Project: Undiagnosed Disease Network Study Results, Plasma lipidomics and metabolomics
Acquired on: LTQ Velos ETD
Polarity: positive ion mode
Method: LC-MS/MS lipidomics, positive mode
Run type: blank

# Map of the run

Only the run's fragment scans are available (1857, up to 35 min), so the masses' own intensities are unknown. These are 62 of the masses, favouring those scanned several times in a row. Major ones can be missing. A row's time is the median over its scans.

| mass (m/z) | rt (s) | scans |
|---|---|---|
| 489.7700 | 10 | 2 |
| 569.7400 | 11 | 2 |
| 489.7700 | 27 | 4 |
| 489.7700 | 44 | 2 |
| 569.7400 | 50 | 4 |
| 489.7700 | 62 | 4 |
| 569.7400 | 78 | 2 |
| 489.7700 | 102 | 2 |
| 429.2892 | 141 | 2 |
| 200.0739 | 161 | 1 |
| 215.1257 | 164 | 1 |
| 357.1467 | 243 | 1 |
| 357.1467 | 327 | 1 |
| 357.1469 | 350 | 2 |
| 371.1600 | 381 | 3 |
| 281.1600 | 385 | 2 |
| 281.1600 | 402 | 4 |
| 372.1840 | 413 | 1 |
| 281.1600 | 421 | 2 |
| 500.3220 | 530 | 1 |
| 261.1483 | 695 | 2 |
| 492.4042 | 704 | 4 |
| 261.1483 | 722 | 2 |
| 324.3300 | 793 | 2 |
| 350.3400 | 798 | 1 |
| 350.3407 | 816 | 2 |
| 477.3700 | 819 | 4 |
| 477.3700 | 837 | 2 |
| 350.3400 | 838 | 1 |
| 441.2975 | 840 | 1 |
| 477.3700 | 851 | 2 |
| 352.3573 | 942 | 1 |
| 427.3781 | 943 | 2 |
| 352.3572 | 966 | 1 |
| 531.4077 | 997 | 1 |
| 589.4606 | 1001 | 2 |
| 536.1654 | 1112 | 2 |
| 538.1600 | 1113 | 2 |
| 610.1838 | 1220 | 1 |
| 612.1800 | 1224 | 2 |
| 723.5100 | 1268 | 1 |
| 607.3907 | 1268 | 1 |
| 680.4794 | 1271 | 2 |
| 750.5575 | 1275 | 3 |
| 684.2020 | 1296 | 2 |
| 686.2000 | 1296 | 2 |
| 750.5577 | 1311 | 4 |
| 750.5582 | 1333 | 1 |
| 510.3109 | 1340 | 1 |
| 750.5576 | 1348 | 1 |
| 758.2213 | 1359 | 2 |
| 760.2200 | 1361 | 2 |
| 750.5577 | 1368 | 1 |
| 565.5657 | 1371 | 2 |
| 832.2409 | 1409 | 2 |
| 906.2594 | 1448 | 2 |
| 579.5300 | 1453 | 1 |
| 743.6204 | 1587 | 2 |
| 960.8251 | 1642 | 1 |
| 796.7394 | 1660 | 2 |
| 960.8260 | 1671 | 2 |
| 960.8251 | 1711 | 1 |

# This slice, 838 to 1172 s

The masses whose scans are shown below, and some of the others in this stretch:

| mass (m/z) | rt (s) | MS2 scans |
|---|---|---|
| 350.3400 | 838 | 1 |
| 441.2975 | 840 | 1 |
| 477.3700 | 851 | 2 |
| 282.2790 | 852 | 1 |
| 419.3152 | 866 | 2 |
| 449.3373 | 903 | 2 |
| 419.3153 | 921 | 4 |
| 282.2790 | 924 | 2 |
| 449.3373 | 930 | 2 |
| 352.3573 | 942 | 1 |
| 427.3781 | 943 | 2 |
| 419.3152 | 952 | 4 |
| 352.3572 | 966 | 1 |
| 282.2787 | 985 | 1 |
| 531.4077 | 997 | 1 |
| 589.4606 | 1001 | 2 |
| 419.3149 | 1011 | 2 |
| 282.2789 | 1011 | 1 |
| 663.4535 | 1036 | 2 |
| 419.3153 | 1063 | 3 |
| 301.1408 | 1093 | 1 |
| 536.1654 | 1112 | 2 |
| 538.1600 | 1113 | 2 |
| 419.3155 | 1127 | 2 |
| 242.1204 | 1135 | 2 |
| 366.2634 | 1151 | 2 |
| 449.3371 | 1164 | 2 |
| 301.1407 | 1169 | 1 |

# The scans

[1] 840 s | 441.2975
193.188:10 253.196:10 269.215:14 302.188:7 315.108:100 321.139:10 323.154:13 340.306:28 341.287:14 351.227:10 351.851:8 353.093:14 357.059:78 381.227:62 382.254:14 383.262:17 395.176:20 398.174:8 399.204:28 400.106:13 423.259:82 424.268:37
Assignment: Composition C26H42NaO4+; not identified further. This ion alone may not settle the call. Much of the strong signal is not assigned to this ion.

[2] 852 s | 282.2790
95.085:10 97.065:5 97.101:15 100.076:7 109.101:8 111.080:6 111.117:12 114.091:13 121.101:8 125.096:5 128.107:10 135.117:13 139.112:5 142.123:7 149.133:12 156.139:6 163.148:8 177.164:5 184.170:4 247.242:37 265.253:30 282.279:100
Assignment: A weak lead: FA 18:1 amide, C18H35NO, [M+H]+.
Fragment ions: 95.085 C7H11+; 97.065 C6H9O+; 97.101 C7H13+; 100.076 C5H10NO+; 109.101 C8H13+; 111.080 C7H11O+; 111.117 C8H15+; 114.091 C6H12NO+; 121.101 C9H13+; 125.096 C8H13O+; 128.107 C7H14NO+; 135.117 C10H15+; 139.112 C9H15O+; 142.123 C8H16NO+; 149.133 C11H17+; 156.139 C9H18NO+; 184.170 C11H22NO+ loss of C7H14; 247.242 C18H31+ loss of H2O + NH3; 265.253 C18H33O+ loss of NH3; 282.279 C18H36NO+ precursor

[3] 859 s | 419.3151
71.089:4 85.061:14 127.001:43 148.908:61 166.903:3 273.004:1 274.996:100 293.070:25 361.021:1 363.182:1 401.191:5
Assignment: Best ion formula, uncertain: C26H43O4+. A better scan would help confirm this. Much of the strong signal is not assigned to this ion.

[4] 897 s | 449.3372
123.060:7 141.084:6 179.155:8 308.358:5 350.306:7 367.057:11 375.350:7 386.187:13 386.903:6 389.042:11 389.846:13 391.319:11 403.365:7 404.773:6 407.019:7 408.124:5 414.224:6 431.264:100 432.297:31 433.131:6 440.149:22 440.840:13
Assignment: Best ion formula, uncertain: C26H45N2O4+. A better scan would help confirm this. Much of the strong signal is not assigned to this ion.

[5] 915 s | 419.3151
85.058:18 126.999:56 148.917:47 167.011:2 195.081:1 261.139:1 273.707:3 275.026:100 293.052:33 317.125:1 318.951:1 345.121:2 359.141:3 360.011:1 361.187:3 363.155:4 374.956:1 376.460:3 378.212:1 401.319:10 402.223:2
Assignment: Composition C26H43O4+; not identified further. A better scan would help confirm this. Much of the strong signal is not assigned to this ion.

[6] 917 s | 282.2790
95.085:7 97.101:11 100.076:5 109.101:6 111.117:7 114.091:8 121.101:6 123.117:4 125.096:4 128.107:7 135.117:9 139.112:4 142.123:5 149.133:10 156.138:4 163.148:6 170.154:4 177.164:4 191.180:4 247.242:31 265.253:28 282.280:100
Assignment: A weak lead: FA 18:1 amide, C18H35NO, [M+H]+.
Fragment ions: 95.085 C7H11+; 97.101 C7H13+; 100.076 C5H10NO+; 109.101 C8H13+; 111.117 C8H15+; 114.091 C6H12NO+; 121.101 C9H13+; 123.117 C9H15+; 125.096 C8H13O+; 128.107 C7H14NO+; 135.117 C10H15+; 139.112 C9H15O+; 142.123 C8H16NO+; 149.133 C11H17+; 156.138 C9H18NO+; 170.154 C10H20NO+; 247.242 C18H31+ loss of H2O + NH3; 265.253 C18H33O+ loss of NH3; 282.280 C18H36NO+ precursor

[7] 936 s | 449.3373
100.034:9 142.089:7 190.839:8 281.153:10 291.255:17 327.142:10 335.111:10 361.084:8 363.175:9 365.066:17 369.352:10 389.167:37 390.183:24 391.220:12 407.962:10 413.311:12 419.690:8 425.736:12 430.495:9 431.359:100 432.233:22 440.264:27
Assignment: Best ion formula, uncertain: C26H45N2O4+. A better scan would help confirm this. Much of the strong signal is not assigned to this ion.

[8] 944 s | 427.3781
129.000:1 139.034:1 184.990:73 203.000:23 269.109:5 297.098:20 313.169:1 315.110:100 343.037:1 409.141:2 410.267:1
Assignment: Composition C26H51O4+; not identified further. A better scan would help confirm this. Much of the strong signal is not assigned to this ion.

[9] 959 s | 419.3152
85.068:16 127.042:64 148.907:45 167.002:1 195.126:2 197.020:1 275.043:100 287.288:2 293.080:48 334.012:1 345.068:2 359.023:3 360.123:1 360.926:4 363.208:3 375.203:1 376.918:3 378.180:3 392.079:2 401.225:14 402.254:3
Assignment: Composition C26H43O4+; not identified further. A better scan would help confirm this. Much of the strong signal is not assigned to this ion.

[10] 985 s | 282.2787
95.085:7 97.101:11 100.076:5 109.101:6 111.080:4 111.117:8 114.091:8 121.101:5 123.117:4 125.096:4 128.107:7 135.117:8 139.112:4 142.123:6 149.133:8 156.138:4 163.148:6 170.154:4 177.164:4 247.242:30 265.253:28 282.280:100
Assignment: A weak lead: FA 18:1 amide, C18H35NO, [M+H]+.
Fragment ions: 95.085 C7H11+; 97.101 C7H13+; 100.076 C5H10NO+; 109.101 C8H13+; 111.080 C7H11O+; 111.117 C8H15+; 114.091 C6H12NO+; 121.101 C9H13+; 123.117 C9H15+; 125.096 C8H13O+; 128.107 C7H14NO+; 135.117 C10H15+; 139.112 C9H15O+; 142.123 C8H16NO+; 149.133 C11H17+; 156.138 C9H18NO+; 170.154 C10H20NO+; 247.242 C18H31+ loss of H2O + NH3; 265.253 C18H33O+ loss of NH3; 282.280 C18H36NO+ precursor

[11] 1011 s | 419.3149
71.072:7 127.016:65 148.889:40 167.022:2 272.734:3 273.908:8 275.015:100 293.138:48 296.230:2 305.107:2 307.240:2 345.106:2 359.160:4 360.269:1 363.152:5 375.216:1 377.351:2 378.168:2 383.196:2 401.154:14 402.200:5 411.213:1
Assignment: Best ion formula, uncertain: C26H43O4+. A better scan would help confirm this. Much of the strong signal is not assigned to this ion.

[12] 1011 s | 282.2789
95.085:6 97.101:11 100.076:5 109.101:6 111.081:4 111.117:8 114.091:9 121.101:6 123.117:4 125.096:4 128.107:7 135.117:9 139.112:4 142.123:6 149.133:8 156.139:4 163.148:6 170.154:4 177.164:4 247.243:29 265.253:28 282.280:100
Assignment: A weak lead: FA 18:1 amide, C18H35NO, [M+H]+.
Fragment ions: 95.085 C7H11+; 97.101 C7H13+; 100.076 C5H10NO+; 109.101 C8H13+; 111.081 C7H11O+; 111.117 C8H15+; 114.091 C6H12NO+; 121.101 C9H13+; 123.117 C9H15+; 125.096 C8H13O+; 128.107 C7H14NO+; 135.117 C10H15+; 139.112 C9H15O+; 142.123 C8H16NO+; 149.133 C11H17+; 156.139 C9H18NO+; 170.154 C10H20NO+; 247.243 C18H31+ loss of H2O + NH3; 265.253 C18H33O+ loss of NH3; 282.280 C18H36NO+ precursor

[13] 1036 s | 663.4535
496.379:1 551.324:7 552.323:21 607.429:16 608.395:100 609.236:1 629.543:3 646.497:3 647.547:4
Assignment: Composition C42H64O4P+; not identified further. A better scan would help confirm this.

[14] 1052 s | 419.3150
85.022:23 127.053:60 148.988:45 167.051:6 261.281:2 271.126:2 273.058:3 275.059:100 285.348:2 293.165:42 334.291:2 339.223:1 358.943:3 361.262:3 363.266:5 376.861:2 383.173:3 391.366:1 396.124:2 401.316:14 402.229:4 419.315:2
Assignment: Composition C26H43O4+; not identified further. A better scan would help confirm this. Much of the strong signal is not assigned to this ion.

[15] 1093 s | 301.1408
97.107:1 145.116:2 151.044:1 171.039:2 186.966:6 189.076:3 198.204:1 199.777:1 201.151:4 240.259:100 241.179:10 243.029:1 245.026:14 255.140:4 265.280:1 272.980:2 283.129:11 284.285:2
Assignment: Composition C16H22NaO4+; not identified further. This ion alone may not settle the call. Much of the strong signal is not assigned to this ion.

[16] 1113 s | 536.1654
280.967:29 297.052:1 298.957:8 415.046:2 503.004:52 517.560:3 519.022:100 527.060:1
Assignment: Likely siloxane background ion. A better scan would help confirm this.

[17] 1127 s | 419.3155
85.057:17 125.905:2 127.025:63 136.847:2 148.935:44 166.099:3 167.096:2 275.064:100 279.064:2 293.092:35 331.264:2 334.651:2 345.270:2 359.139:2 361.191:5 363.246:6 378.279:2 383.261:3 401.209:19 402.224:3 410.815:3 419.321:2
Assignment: Best ion formula, uncertain: C26H43O4+. A better scan would help confirm this. Much of the strong signal is not assigned to this ion.

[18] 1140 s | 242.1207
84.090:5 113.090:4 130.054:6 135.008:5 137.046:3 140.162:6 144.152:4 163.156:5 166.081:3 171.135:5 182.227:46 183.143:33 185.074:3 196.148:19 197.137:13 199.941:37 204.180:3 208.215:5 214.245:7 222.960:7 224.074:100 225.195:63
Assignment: Best ion formula, uncertain: C12H20NO2S+. A better scan would help confirm this. Much of the strong signal is not assigned to this ion.

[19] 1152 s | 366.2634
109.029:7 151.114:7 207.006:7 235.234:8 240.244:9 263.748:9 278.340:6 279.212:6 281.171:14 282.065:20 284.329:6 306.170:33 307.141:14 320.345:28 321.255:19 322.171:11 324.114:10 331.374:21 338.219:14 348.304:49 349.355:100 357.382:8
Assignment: Best ion formula, uncertain: C21H36NO4+. Much of the strong signal is not assigned to this ion.

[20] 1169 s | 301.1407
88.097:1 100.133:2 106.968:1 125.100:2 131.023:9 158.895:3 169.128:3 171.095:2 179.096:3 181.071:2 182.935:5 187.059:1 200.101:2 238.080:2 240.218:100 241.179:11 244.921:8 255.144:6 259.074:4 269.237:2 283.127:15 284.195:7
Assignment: Composition C16H22NaO4+; not identified further. This ion alone may not settle the call. Much of the strong signal is not assigned to this ion.

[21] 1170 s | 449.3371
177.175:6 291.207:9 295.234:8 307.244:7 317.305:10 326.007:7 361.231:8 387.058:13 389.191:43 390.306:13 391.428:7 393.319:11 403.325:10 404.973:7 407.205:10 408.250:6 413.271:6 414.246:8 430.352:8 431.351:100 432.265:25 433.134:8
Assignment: Best ion formula, uncertain: C26H45N2O4+. A better scan would help confirm this. Much of the strong signal is not assigned to this ion.

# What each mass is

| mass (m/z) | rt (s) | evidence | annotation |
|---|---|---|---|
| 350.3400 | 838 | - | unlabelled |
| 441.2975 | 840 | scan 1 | probably C26H42NaO4+ (the spectrum may be mixed) |
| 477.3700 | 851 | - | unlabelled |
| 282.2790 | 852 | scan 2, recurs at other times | tentatively FA 18:1 amide, C18H35NO [M+H]+, usually a lab contaminant (perhaps background, or a peak's tail) |
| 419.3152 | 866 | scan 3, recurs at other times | tentatively C26H43O4+ (the spectrum may be mixed) (perhaps background, or a peak's tail) |
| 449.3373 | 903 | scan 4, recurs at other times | tentatively C26H45N2O4+ (the spectrum may be mixed) (perhaps background, or a peak's tail) |
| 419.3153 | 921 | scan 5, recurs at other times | probably C26H43O4+ (the spectrum may be mixed) (perhaps background, or a peak's tail) |
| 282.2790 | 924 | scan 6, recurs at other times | tentatively FA 18:1 amide, C18H35NO [M+H]+, usually a lab contaminant (perhaps background, or a peak's tail) |
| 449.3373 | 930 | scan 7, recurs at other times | tentatively C26H45N2O4+ (the spectrum may be mixed) (perhaps background, or a peak's tail) |
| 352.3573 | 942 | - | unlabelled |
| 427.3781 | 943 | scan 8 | probably C26H51O4+ (the spectrum may be mixed) |
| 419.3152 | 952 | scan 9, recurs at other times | probably C26H43O4+ (the spectrum may be mixed) (perhaps background, or a peak's tail) |
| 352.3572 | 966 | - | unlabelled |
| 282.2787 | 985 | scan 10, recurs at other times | tentatively FA 18:1 amide, C18H35NO [M+H]+, usually a lab contaminant (perhaps background, or a peak's tail) |
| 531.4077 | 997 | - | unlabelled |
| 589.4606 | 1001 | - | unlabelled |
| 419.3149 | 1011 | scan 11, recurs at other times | tentatively C26H43O4+ (the spectrum may be mixed) (perhaps background, or a peak's tail) |
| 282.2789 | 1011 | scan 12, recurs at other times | tentatively FA 18:1 amide, C18H35NO [M+H]+, usually a lab contaminant (perhaps background, or a peak's tail) |
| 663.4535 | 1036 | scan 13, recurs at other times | probably C42H64O4P+ (perhaps background, or a peak's tail) |
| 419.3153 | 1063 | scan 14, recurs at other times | probably C26H43O4+ (the spectrum may be mixed) (perhaps background, or a peak's tail) |
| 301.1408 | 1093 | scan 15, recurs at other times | probably C16H22NaO4+ (the spectrum may be mixed) (perhaps background, or a peak's tail) |
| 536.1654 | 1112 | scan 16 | probably a siloxane background ion |
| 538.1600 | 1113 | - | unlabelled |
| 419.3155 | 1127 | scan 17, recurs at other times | tentatively C26H43O4+ (the spectrum may be mixed) (perhaps background, or a peak's tail) |
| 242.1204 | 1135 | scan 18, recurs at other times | tentatively C12H20NO2S+ (the spectrum may be mixed) (perhaps background, or a peak's tail) |
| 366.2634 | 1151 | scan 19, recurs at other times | tentatively C21H36NO4+ (the spectrum may be mixed) (perhaps background, or a peak's tail) |
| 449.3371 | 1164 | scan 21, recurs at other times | tentatively C26H45N2O4+ (the spectrum may be mixed) (perhaps background, or a peak's tail) |
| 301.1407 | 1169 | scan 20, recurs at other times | probably C16H22NaO4+ (the spectrum may be mixed) (perhaps background, or a peak's tail) |